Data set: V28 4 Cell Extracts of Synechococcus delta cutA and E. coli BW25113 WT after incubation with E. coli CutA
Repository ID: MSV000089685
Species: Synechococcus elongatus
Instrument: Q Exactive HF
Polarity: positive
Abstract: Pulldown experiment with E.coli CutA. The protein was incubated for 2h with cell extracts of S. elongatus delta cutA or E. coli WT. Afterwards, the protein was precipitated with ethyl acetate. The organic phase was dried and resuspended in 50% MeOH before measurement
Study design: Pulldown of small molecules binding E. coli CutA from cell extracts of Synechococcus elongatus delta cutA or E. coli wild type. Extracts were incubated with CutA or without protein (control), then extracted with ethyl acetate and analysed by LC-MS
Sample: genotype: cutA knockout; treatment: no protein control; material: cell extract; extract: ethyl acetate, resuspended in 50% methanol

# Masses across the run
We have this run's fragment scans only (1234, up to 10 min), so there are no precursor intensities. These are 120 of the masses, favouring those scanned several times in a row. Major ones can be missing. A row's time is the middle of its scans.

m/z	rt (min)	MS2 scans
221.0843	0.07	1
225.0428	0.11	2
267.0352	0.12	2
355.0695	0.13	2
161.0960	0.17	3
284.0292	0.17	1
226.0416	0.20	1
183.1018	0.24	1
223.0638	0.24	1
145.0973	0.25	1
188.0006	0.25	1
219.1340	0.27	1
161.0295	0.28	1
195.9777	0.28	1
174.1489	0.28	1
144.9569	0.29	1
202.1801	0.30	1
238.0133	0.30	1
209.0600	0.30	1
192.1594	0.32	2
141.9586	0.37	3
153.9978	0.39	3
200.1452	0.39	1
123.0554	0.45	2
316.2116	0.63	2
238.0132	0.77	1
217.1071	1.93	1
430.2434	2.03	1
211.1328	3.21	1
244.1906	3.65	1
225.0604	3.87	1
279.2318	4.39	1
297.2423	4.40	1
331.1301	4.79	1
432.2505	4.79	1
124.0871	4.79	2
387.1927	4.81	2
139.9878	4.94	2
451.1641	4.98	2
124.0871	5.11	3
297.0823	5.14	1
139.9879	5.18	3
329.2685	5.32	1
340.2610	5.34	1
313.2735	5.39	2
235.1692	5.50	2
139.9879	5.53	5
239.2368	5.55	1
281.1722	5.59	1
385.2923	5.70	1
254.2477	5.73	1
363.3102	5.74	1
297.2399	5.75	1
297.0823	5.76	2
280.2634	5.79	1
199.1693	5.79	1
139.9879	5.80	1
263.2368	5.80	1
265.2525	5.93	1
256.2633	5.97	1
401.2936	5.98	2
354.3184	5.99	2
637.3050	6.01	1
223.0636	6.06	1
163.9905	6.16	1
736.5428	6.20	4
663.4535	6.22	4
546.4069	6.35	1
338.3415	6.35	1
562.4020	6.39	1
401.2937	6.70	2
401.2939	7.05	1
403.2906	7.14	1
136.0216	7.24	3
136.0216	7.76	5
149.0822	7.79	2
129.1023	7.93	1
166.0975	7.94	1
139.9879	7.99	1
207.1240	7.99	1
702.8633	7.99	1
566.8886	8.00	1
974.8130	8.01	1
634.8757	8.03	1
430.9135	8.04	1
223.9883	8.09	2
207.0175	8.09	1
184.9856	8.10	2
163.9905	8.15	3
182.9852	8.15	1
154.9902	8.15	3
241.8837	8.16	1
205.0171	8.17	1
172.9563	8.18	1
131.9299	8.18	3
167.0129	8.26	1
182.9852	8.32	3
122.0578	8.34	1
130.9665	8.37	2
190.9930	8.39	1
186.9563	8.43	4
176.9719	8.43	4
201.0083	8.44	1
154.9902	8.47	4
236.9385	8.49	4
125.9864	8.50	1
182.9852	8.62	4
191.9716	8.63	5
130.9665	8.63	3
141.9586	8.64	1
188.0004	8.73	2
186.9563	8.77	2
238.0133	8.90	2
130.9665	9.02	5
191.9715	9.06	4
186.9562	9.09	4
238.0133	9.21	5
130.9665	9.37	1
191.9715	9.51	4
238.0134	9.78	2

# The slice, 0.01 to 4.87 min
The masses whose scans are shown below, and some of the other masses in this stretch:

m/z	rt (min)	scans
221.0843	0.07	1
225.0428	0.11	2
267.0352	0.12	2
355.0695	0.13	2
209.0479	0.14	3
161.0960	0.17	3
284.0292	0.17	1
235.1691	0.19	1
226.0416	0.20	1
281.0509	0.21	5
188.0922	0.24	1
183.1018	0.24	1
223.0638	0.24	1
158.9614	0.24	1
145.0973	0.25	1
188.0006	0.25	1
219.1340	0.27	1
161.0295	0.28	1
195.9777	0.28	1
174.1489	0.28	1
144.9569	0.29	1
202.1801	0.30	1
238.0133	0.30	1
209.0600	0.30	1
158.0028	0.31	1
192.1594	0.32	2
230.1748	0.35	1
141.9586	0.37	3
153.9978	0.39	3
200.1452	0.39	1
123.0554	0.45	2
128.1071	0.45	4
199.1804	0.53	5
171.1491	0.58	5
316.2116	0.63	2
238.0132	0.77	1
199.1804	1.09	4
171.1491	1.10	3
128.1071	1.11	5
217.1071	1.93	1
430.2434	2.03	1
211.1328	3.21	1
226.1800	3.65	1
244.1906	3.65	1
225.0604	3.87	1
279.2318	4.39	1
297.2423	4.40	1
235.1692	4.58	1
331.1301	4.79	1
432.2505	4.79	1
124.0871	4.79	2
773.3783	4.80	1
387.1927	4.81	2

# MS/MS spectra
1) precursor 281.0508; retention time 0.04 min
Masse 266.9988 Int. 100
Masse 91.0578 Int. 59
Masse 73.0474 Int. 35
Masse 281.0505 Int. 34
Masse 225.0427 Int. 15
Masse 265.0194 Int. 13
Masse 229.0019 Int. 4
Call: Likely siloxane background ion. Estimated probability 0.95.

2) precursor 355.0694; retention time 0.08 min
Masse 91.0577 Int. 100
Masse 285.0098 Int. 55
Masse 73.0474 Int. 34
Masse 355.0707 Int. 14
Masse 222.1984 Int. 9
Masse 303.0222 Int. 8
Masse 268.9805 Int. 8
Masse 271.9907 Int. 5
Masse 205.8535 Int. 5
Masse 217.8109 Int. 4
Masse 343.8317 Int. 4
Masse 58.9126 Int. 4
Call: Likely siloxane background ion. Estimated probability 0.95.

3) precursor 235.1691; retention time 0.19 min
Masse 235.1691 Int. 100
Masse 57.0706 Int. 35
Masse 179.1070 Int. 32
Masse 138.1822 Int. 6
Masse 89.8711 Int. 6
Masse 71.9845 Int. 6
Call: Ion C15H23O2+, likely [M+H]+ of C15H22O2; structure open. Estimated probability 0.90.
Assigned peaks:
m/z 57.0706 C4H9+ (loss of C11H14O2)
m/z 179.1070 C11H15O2+ (loss of C4H8)
m/z 235.1691 C15H23O2+ precursor
Ranked candidates for C15H22O2 [M+H]+:
3,5-Ditert-butyl-4-hydroxybenzaldehyde, CC(C)(C)c1cc(C=O)cc(C(C)(C)C)c1O, p=32%
3,5-Di-tert-butylsalicylaldehyde, CC(C)(C)c1cc(C=O)c(O)c(C(C)(C)C)c1, p=6%
something else, p=62%

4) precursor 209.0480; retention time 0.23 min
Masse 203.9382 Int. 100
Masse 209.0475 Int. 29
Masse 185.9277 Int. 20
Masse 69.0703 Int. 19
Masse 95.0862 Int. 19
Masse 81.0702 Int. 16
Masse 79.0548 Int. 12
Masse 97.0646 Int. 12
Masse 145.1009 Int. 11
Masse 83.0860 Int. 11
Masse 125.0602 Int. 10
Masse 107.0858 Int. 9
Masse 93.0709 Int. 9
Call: Likely inorganic or metal-containing ion. Estimated probability 0.80.

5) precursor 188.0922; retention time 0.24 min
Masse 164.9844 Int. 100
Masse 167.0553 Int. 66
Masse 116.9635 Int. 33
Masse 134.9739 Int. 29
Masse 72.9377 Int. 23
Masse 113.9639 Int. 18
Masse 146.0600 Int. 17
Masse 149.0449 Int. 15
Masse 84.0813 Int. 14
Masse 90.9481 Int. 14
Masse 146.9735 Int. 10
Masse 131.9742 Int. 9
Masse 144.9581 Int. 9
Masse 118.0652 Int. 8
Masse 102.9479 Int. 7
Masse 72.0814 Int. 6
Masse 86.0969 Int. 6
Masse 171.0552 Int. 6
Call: Likely siloxane background ion. A better scan would help confirm this. Estimated probability 0.93.

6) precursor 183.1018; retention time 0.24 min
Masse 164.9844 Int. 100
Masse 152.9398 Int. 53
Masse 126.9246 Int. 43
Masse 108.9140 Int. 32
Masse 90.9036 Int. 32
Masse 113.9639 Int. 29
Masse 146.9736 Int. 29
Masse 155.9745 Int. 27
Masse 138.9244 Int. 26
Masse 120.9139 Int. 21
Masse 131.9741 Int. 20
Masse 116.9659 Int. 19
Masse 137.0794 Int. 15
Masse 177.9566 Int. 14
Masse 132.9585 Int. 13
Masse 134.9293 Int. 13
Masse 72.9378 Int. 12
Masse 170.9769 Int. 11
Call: No confident formula. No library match.

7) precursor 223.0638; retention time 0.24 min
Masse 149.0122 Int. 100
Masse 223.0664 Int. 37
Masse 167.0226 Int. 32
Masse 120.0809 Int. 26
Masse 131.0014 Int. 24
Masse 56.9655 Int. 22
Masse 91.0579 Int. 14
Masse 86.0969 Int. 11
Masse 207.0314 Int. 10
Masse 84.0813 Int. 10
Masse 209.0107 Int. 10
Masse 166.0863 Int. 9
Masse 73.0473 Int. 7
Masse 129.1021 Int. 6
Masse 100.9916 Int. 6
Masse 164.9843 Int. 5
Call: Fragments with one fitting formula: 120.0809 C8H10N+, 84.0813 C5H10N+. Commonly read as 120.0809 (phenylalanine immonium), though other structures fit. No confident formula. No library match.

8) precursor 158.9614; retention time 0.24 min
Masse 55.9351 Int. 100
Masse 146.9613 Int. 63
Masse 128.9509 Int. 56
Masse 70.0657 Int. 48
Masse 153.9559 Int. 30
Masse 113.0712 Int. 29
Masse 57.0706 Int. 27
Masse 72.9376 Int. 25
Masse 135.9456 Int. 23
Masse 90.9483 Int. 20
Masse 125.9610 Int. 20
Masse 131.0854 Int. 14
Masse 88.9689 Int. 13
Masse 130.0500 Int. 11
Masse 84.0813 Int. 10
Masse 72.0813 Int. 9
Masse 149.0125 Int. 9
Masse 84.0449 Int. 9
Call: Likely salt cluster ion. Estimated probability 0.80.

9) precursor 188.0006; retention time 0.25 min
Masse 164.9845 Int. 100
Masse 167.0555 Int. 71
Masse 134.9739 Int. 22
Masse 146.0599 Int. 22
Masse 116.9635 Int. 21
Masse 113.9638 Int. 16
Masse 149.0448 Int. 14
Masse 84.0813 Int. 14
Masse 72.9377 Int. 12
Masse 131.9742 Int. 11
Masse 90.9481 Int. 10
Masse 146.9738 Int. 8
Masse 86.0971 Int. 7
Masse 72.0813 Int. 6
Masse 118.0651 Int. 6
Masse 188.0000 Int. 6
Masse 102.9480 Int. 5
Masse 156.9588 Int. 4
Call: Likely inorganic or metal-containing ion. A better scan would help confirm this. Estimated probability 0.78.

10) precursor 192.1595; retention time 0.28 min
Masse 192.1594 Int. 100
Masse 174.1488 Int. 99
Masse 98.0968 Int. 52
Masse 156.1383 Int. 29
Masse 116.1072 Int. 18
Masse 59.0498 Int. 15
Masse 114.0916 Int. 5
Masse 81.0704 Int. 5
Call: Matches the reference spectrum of Triisopropanolamine. Formula C9H21NO3, ion [M+H]+, structure CC(O)CN(CC(C)O)CC(C)O.
Assigned peaks:
m/z 59.0498 C3H7O+ (loss of C6H15NO2)
m/z 81.0704 C6H9+
m/z 98.0968 C6H12N+
m/z 114.0916 C6H12NO+
m/z 116.1072 C6H14NO+ (loss of C3H8O2)
m/z 156.1383 C9H18NO+ (loss of 2 H2O)
m/z 174.1488 C9H20NO2+ (loss of H2O)
m/z 192.1594 C9H22NO3+ precursor

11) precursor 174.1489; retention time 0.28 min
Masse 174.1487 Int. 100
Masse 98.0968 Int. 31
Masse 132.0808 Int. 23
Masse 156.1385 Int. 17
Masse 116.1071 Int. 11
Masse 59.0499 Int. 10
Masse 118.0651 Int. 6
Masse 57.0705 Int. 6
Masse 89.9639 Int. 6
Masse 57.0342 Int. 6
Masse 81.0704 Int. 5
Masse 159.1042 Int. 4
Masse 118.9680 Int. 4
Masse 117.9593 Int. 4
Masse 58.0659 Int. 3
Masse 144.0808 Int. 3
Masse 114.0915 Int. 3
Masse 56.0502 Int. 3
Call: Appears at about the same time as scan 10, and together they fit one molecule, C9H21NO3, as [M+H]+ there and [M+H-H2O]+ here. So this ion is probably C9H20NO2+.
Assigned peaks:
m/z 56.0502 C3H6N+ (loss of C6H14O2)
m/z 57.0342 C3H5O+ (loss of C6H15NO)
m/z 57.0705 C4H9+ (loss of C5H11NO2)
m/z 58.0659 C3H8N+ (loss of C6H12O2)
m/z 59.0499 C3H7O+ (loss of C6H13NO)
m/z 81.0704 C6H9+
m/z 98.0968 C6H12N+ (loss of C3H8O2)
m/z 114.0915 C6H12NO+ (loss of C3H8O)
m/z 116.1071 C6H14NO+ (loss of C3H6O)
m/z 156.1385 C9H18NO+ (loss of H2O)
m/z 174.1487 C9H20NO2+ precursor

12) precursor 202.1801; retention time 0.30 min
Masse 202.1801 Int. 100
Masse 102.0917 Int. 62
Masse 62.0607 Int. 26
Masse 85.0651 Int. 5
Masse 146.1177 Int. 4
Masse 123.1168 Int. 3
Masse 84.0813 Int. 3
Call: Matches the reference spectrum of 4-Hydroxy-1-(2-hydroxyethyl)-2,2,6,6-tetramethylpiperidine. Formula C11H23NO2, ion [M+H]+, structure C1(C)(C)CC(O)CC(C)(C)N1CCO.
Assigned peaks:
m/z 62.0607 C2H8NO+ (loss of C9H16O)
m/z 84.0813 C5H10N+ tetrahydropyridinium (piperidine type)
m/z 85.0651 C5H9O+ (loss of C6H15NO)
m/z 102.0917 C5H12NO+ (loss of C6H12O)
m/z 123.1168 C9H15+
m/z 146.1177 C7H16NO2+ (loss of C4H8)
m/z 202.1801 C11H24NO2+ precursor

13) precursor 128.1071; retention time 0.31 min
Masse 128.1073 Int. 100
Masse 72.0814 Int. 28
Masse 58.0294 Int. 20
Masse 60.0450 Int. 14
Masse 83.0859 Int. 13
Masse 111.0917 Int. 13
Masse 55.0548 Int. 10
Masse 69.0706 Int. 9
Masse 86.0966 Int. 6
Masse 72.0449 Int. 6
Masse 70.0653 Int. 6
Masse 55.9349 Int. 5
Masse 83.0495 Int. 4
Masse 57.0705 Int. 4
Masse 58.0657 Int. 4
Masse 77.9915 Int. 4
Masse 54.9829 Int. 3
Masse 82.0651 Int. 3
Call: Composition C7H14NO+; not identified further. Estimated probability 0.97.
Assigned peaks:
m/z 55.0548 C4H7+ (loss of C3H7NO)
m/z 57.0705 C4H9+ (loss of C3H5NO)
m/z 58.0294 C2H4NO+ (loss of C5H10)
m/z 58.0657 C3H8N+ (loss of C4H6O)
m/z 60.0450 C2H6NO+ (loss of C5H8)
m/z 69.0706 C5H9+ (loss of C2H5NO)
m/z 70.0653 C4H8N+ (loss of C3H6O)
m/z 72.0449 C3H6NO+ (loss of C4H8)
m/z 72.0814 C4H10N+ (loss of C3H4O)
m/z 82.0651 C5H8N+ (loss of C2H6O)
m/z 83.0495 C5H7O+ (loss of C2H7N)
m/z 83.0859 C6H11+ (loss of CH3NO)
m/z 86.0966 C5H12N+ (loss of C2H2O)
m/z 128.1073 C7H14NO+ precursor

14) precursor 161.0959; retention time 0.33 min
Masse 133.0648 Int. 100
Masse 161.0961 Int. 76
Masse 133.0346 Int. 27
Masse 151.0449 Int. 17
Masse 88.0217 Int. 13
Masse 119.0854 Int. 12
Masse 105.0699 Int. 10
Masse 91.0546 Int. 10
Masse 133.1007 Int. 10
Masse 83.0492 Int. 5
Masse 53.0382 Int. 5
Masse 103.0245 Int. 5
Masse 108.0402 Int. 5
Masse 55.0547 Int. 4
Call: Composition C11H13O+; not identified further. Estimated probability 1.00.
Assigned peaks:
m/z 53.0382 C4H5+ (loss of C7H8O)
m/z 55.0547 C4H7+ (loss of C7H6O)
m/z 83.0492 C5H7O+ (loss of C6H6)
m/z 91.0546 C7H7+ (loss of C4H6O)
m/z 105.0699 C8H9+ (loss of C3H4O)
m/z 119.0854 C9H11+ (loss of C2H2O)
m/z 133.0648 C9H9O+ (loss of C2H4)
m/z 133.1007 C10H13+ (loss of CO)
m/z 161.0961 C11H13O+ precursor
Ranked candidates for C11H14O2 [M+H-H2O]+:
3-(4-ethylphenyl)propanoic Acid, CCc1ccc(CCC(=O)O)cc1, p=6%
Ethyl 3-phenylpropionate, CCOC(=O)CCc1ccccc1, p=6%
something else, p=88%

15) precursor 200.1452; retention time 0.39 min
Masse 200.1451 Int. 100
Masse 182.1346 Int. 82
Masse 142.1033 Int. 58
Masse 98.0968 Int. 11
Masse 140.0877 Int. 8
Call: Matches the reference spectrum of Triisopropanolamine borate. Formula C9H18BNO3, ion [M+H]+, structure CC1CN2CC(C)OB(O1)OC(C)C2.

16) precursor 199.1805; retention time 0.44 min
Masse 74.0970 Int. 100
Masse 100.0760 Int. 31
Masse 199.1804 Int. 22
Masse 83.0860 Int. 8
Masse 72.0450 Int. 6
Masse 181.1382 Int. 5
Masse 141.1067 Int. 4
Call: Ion C11H23N2O+, likely [M+H]+ of C11H22N2O; structure open. Estimated probability 0.96. Likely class: Organic carbonic acids and derivatives.
Assigned peaks:
m/z 72.0450 C3H6NO+ (loss of C8H17N)
m/z 74.0970 C4H12N+ (loss of C7H11NO)
m/z 83.0860 C6H11+ (loss of C5H12N2O)
m/z 100.0760 C5H10NO+ (loss of C6H13N)
m/z 199.1804 C11H23N2O+ precursor
Ranked candidates for C11H22N2O [M+H]+:
3-cyclohexyl-1,1-diethylurea, CCN(CC)C(=O)NC1CCCCC1, p=20%
something else, p=80%

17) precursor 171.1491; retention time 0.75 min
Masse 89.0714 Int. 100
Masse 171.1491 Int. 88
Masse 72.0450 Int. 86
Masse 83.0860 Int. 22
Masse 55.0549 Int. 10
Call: Ion C9H19N2O+, likely [M+H]+ of C9H18N2O; structure open. Estimated probability 0.90.
Assigned peaks:
m/z 55.0549 C4H7+ (loss of C5H12N2O)
m/z 72.0450 C3H6NO+ (loss of C6H13N)
m/z 83.0860 C6H11+ (loss of C3H8N2O)
m/z 89.0714 C3H9N2O+ (loss of C6H10)
m/z 171.1491 C9H19N2O+ precursor
Ranked candidates for C9H18N2O [M+H]+:
3-Cyclohexyl-1,1-dimethylurea, CN(C)C(=O)NC1CCCCC1, p=28%
something else, p=72%

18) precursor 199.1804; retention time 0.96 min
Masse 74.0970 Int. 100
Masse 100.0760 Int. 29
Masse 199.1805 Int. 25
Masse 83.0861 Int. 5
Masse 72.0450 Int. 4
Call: Ion C11H23N2O+, likely [M+H]+ of C11H22N2O; structure open. Estimated probability 0.96. Likely class: Organic carbonic acids and derivatives.
Assigned peaks:
m/z 72.0450 C3H6NO+ (loss of C8H17N)
m/z 74.0970 C4H12N+ (loss of C7H11NO)
m/z 83.0861 C6H11+ (loss of C5H12N2O)
m/z 100.0760 C5H10NO+ (loss of C6H13N)
m/z 199.1805 C11H23N2O+ precursor
Ranked candidates for C11H22N2O [M+H]+:
3-cyclohexyl-1,1-diethylurea, CCN(CC)C(=O)NC1CCCCC1, p=20%
something else, p=80%

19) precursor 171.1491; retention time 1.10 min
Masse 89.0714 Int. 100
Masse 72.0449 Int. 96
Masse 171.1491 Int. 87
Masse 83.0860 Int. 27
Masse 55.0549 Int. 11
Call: Ion C9H19N2O+, likely [M+H]+ of C9H18N2O; structure open. Estimated probability 0.91.
Assigned peaks:
m/z 55.0549 C4H7+ (loss of C5H12N2O)
m/z 72.0449 C3H6NO+ (loss of C6H13N)
m/z 83.0860 C6H11+ (loss of C3H8N2O)
m/z 89.0714 C3H9N2O+ (loss of C6H10)
m/z 171.1491 C9H19N2O+ precursor
Ranked candidates for C9H18N2O [M+H]+:
3-Cyclohexyl-1,1-dimethylurea, CN(C)C(=O)NC1CCCCC1, p=28%
something else, p=72%

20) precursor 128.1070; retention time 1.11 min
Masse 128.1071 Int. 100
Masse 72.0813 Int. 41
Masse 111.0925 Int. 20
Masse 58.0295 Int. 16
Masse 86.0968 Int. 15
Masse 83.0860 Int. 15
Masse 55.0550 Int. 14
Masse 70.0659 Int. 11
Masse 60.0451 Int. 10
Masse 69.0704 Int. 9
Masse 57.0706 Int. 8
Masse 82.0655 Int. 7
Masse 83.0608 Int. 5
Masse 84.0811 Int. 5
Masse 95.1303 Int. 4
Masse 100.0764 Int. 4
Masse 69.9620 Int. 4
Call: Composition C7H14NO+; not identified further. Estimated probability 0.97.
Assigned peaks:
m/z 55.0550 C4H7+ (loss of C3H7NO)
m/z 57.0706 C4H9+ (loss of C3H5NO)
m/z 58.0295 C2H4NO+ (loss of C5H10)
m/z 60.0451 C2H6NO+ (loss of C5H8)
m/z 69.0704 C5H9+ (loss of C2H5NO)
m/z 70.0659 C4H8N+ (loss of C3H6O)
m/z 72.0813 C4H10N+ (loss of C3H4O)
m/z 82.0655 C5H8N+ (loss of C2H6O)
m/z 83.0860 C6H11+ (loss of CH3NO)
m/z 84.0811 C5H10N+ (loss of C2H4O)
m/z 86.0968 C5H12N+ (loss of C2H2O)
m/z 100.0764 C5H10NO+ (loss of C2H4)
m/z 128.1071 C7H14NO+ precursor

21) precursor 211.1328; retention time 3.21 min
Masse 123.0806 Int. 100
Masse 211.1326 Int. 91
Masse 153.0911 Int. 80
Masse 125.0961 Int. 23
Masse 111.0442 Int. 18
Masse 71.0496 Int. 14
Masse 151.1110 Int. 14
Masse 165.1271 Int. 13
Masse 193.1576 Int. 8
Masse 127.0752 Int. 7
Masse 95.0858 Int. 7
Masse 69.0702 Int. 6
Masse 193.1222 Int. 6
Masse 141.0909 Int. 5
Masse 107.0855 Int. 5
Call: Composition C12H19O3+; not identified further. Estimated probability 1.00.
Assigned peaks:
m/z 69.0702 C5H9+ (loss of C7H10O3)
m/z 71.0496 C4H7O+ (loss of C8H12O2)
m/z 95.0858 C7H11+ (loss of C5H8O3)
m/z 107.0855 C8H11+ (loss of C4H8O3)
m/z 111.0442 C6H7O2+ (loss of C6H12O)
m/z 123.0806 C8H11O+ (loss of C4H8O2)
m/z 125.0961 C8H13O+ (loss of C4H6O2)
m/z 127.0752 C7H11O2+ (loss of C5H8O)
m/z 141.0909 C8H13O2+ (loss of C4H6O)
m/z 153.0911 C9H13O2+ (loss of C3H6O)
m/z 165.1271 C11H17O+ (loss of CH2O2)
m/z 193.1222 C12H17O2+ (loss of H2O)
m/z 211.1326 C12H19O3+ precursor

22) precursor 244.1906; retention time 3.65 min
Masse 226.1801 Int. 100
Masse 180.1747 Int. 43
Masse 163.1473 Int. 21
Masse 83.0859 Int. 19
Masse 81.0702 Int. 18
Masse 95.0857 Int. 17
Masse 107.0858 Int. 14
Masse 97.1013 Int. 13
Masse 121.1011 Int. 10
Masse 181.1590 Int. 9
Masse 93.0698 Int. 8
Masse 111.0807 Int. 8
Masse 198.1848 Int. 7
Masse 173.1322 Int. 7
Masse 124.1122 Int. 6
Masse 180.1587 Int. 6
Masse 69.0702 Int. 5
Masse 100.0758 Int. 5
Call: Ion C13H26NO3+, likely [M+H]+ of C13H25NO3; structure open. Estimated probability 0.97. Likely class: Fatty Acyls.
Assigned peaks:
m/z 69.0702 C5H9+ (loss of C8H17NO3)
m/z 81.0702 C6H9+ (loss of C7H17NO3)
m/z 83.0859 C6H11+ (loss of C7H15NO3)
m/z 93.0698 C7H9+
m/z 95.0857 C7H11+ (loss of C6H15NO3)
m/z 97.1013 C7H13+ (loss of C6H13NO3)
m/z 100.0758 C5H10NO+ (loss of C8H16O2)
m/z 107.0858 C8H11+
m/z 111.0807 C7H11O+ (loss of C6H15NO2)
m/z 121.1011 C9H13+
m/z 124.1122 C8H14N+ (loss of C5H12O3)
m/z 173.1322 C13H17+
m/z 180.1747 C12H22N+ (loss of CH2O2 + H2O)
m/z 181.1590 C12H21O+ (loss of CH5NO2)
m/z 198.1848 C12H24NO+ (loss of CH2O2)
m/z 226.1801 C13H24NO2+ (loss of H2O)
Ranked candidates for C13H25NO3 [M+H]+:
13-amino-13-oxotridecanoic acid, NC(=O)CCCCCCCCCCCC(=O)O (in silico), p=21%
something else, p=79%

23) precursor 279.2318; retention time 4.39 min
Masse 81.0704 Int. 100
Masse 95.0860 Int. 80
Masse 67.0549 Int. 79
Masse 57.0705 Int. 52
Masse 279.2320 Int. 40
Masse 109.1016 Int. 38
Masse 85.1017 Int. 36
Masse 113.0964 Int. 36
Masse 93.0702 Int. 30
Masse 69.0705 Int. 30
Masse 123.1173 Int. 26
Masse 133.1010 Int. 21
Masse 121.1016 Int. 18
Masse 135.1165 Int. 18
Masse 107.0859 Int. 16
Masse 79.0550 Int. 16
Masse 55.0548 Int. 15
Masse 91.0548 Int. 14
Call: Composition C18H31O2+; not identified further. Estimated probability 1.00. Likely class: Fatty Acyls.
Assigned peaks:
m/z 55.0548 C4H7+
m/z 57.0705 C4H9+
m/z 67.0549 C5H7+
m/z 69.0705 C5H9+
m/z 79.0550 C6H7+
m/z 81.0704 C6H9+ (loss of C12H22O2)
m/z 85.1017 C6H13+ (loss of C12H18O2)
m/z 91.0548 C7H7+ (loss of C11H24O2)
m/z 93.0702 C7H9+ (loss of C11H22O2)
m/z 95.0860 C7H11+ (loss of C11H20O2)
m/z 107.0859 C8H11+ (loss of C10H20O2)
m/z 109.1016 C8H13+ (loss of C10H18O2)
m/z 113.0964 C7H13O+ (loss of C11H18O)
m/z 121.1016 C9H13+ (loss of C9H18O2)
m/z 123.1173 C9H15+ (loss of C9H16O2)
m/z 133.1010 C10H13+ (loss of C8H18O2)
m/z 135.1165 C10H15+ (loss of C8H16O2)
m/z 279.2320 C18H31O2+ precursor

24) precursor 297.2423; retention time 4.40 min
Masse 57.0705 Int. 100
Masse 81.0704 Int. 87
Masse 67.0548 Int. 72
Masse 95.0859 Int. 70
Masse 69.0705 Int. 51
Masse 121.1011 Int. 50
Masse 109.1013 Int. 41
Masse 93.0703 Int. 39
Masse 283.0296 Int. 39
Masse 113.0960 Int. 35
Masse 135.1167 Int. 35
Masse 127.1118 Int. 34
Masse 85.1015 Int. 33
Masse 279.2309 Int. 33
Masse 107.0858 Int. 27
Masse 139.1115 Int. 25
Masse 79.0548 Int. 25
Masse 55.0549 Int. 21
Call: A weak lead: FA 18:1;O2, C18H34O4, [M+H-H2O]+. Estimated probability 0.52.
Assigned peaks:
m/z 55.0549 C4H7+
m/z 57.0705 C4H9+
m/z 67.0548 C5H7+
m/z 69.0705 C5H9+
m/z 79.0548 C6H7+
m/z 81.0704 C6H9+
m/z 85.1015 C6H13+
m/z 93.0703 C7H9+
m/z 95.0859 C7H11+
m/z 107.0858 C8H11+ (loss of C10H22O3)
m/z 109.1013 C8H13+ (loss of C10H20O3)
m/z 113.0960 C7H13O+ (loss of C11H20O2)
m/z 121.1011 C9H13+ (loss of C9H20O3)
m/z 127.1118 C8H15O+ (loss of C10H18O2)
m/z 135.1167 C10H15+ (loss of C8H18O3)
m/z 139.1115 C9H15O+ (loss of C9H18O2)

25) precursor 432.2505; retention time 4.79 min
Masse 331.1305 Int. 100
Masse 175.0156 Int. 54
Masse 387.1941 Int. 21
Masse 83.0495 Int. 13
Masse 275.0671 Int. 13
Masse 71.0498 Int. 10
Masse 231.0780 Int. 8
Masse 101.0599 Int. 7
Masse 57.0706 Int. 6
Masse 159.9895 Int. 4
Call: Losses from the precursor: C2H7N to 387.1941. Candidate ion formulas, none certain: C21H39NO6P+ 0.51. If C21H39NO6P+: fragments: 387.1941 C19H32O6P+, 331.1305 C15H24O6P+, 231.0780 C10H16O4P+, 175.0156 C6H8O4P+, 101.0599 C5H9O2+, 83.0495 C5H7O+, 71.0498 C4H7O+, 57.0706 C4H9+. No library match.

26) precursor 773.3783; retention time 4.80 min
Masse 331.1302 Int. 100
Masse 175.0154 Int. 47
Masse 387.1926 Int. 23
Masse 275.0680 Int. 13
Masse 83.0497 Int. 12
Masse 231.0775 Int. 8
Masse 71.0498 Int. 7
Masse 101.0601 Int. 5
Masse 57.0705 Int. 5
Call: Fragments with one fitting formula: 101.0601 C5H9O2+, 83.0497 C5H7O+, 71.0498 C4H7O+. No confident formula. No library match.

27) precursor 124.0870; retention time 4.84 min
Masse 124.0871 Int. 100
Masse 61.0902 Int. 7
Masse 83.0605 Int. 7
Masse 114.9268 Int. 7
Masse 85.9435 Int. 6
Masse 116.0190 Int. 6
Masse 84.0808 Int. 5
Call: Tentative composition C6H10N3+. A better scan would help confirm this.

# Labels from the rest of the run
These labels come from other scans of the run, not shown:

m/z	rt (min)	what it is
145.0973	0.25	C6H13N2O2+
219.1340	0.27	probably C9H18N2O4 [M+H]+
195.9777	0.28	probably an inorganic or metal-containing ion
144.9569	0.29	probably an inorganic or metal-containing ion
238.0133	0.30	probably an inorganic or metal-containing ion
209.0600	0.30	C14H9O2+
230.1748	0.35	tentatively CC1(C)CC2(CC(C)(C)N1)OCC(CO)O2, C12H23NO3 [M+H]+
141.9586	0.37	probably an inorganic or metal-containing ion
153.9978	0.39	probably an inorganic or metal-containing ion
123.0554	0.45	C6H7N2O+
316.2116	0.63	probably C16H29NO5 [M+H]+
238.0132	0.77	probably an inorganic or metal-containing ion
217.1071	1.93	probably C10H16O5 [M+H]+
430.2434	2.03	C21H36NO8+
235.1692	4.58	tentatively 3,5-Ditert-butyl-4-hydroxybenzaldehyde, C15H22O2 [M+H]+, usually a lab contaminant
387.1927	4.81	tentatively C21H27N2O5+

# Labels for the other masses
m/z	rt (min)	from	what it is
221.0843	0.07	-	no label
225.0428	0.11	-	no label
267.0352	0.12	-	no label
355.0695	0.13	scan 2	probably a siloxane background ion
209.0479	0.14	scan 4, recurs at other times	probably an inorganic or metal-containing ion (perhaps background, or a peak's tail)
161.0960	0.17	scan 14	C11H13O+
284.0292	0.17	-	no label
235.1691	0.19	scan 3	probably C15H22O2 [M+H]+
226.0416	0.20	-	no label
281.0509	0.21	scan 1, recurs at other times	probably a siloxane background ion (perhaps background, or a peak's tail)
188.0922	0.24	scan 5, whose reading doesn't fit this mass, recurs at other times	no label (perhaps background, or a peak's tail)
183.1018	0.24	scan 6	no label
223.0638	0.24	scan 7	no label
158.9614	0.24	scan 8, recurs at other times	probably a salt cluster ion (perhaps background, or a peak's tail)
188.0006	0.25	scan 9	probably an inorganic or metal-containing ion
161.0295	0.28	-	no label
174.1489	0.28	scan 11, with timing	probably [M+H-H2O]+ of the molecule that gives 192.1594 (putatively Triisopropanolamine), usually a lab contaminant
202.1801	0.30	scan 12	putatively 4-Hydroxy-1-(2-hydroxyethyl)-2,2,6,6-tetramethylpiperidine, C11H23NO2 [M+H]+, usually a lab contaminant
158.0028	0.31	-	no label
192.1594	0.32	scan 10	putatively Triisopropanolamine, C9H21NO3 [M+H]+, usually a lab contaminant
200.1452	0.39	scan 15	putatively Triisopropanolamine borate, C9H18BNO3 [M+H]+, usually a lab contaminant
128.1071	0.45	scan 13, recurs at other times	C7H14NO+ (perhaps background, or a peak's tail)
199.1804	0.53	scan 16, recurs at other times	probably C11H22N2O [M+H]+ (perhaps background, or a peak's tail)
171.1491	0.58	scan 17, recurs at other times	probably C9H18N2O [M+H]+ (perhaps background, or a peak's tail)
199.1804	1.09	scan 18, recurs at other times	probably C11H22N2O [M+H]+ (perhaps background, or a peak's tail)
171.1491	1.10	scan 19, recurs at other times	probably C9H18N2O [M+H]+ (perhaps background, or a peak's tail)
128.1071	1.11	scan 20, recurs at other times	C7H14NO+ (perhaps background, or a peak's tail)
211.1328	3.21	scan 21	C12H19O3+
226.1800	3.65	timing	probably [M+H-H2O]+ of the molecule that gives 244.1906 (C13H25NO3)
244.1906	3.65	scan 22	probably C13H25NO3 [M+H]+
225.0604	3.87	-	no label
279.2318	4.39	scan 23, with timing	probably [M+H-2H2O]+ of the molecule that gives 297.2423 (tentatively FA 18:1;O2)
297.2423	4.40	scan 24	tentatively FA 18:1;O2, C18H34O4 [M+H-H2O]+
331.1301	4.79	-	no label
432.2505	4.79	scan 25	no label
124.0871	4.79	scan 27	tentatively C6H10N3+
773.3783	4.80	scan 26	no label

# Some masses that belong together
- At 0.32 min, 2 masses probably come from one molecule, putatively Triisopropanolamine (C9H21NO3), usually a lab contaminant: 192.1594 [M+H]+ and 174.1489 [M+H-H2O]+.
- At 3.65 min, 2 masses probably come from one molecule, C13H25NO3: 244.1906 [M+H]+ and 226.1800 [M+H-H2O]+.
- At 4.40 min, 2 masses probably come from one molecule, tentatively FA 18:1;O2 (C18H34O4): 297.2423 [M+H-H2O]+ and 279.2318 [M+H-2H2O]+.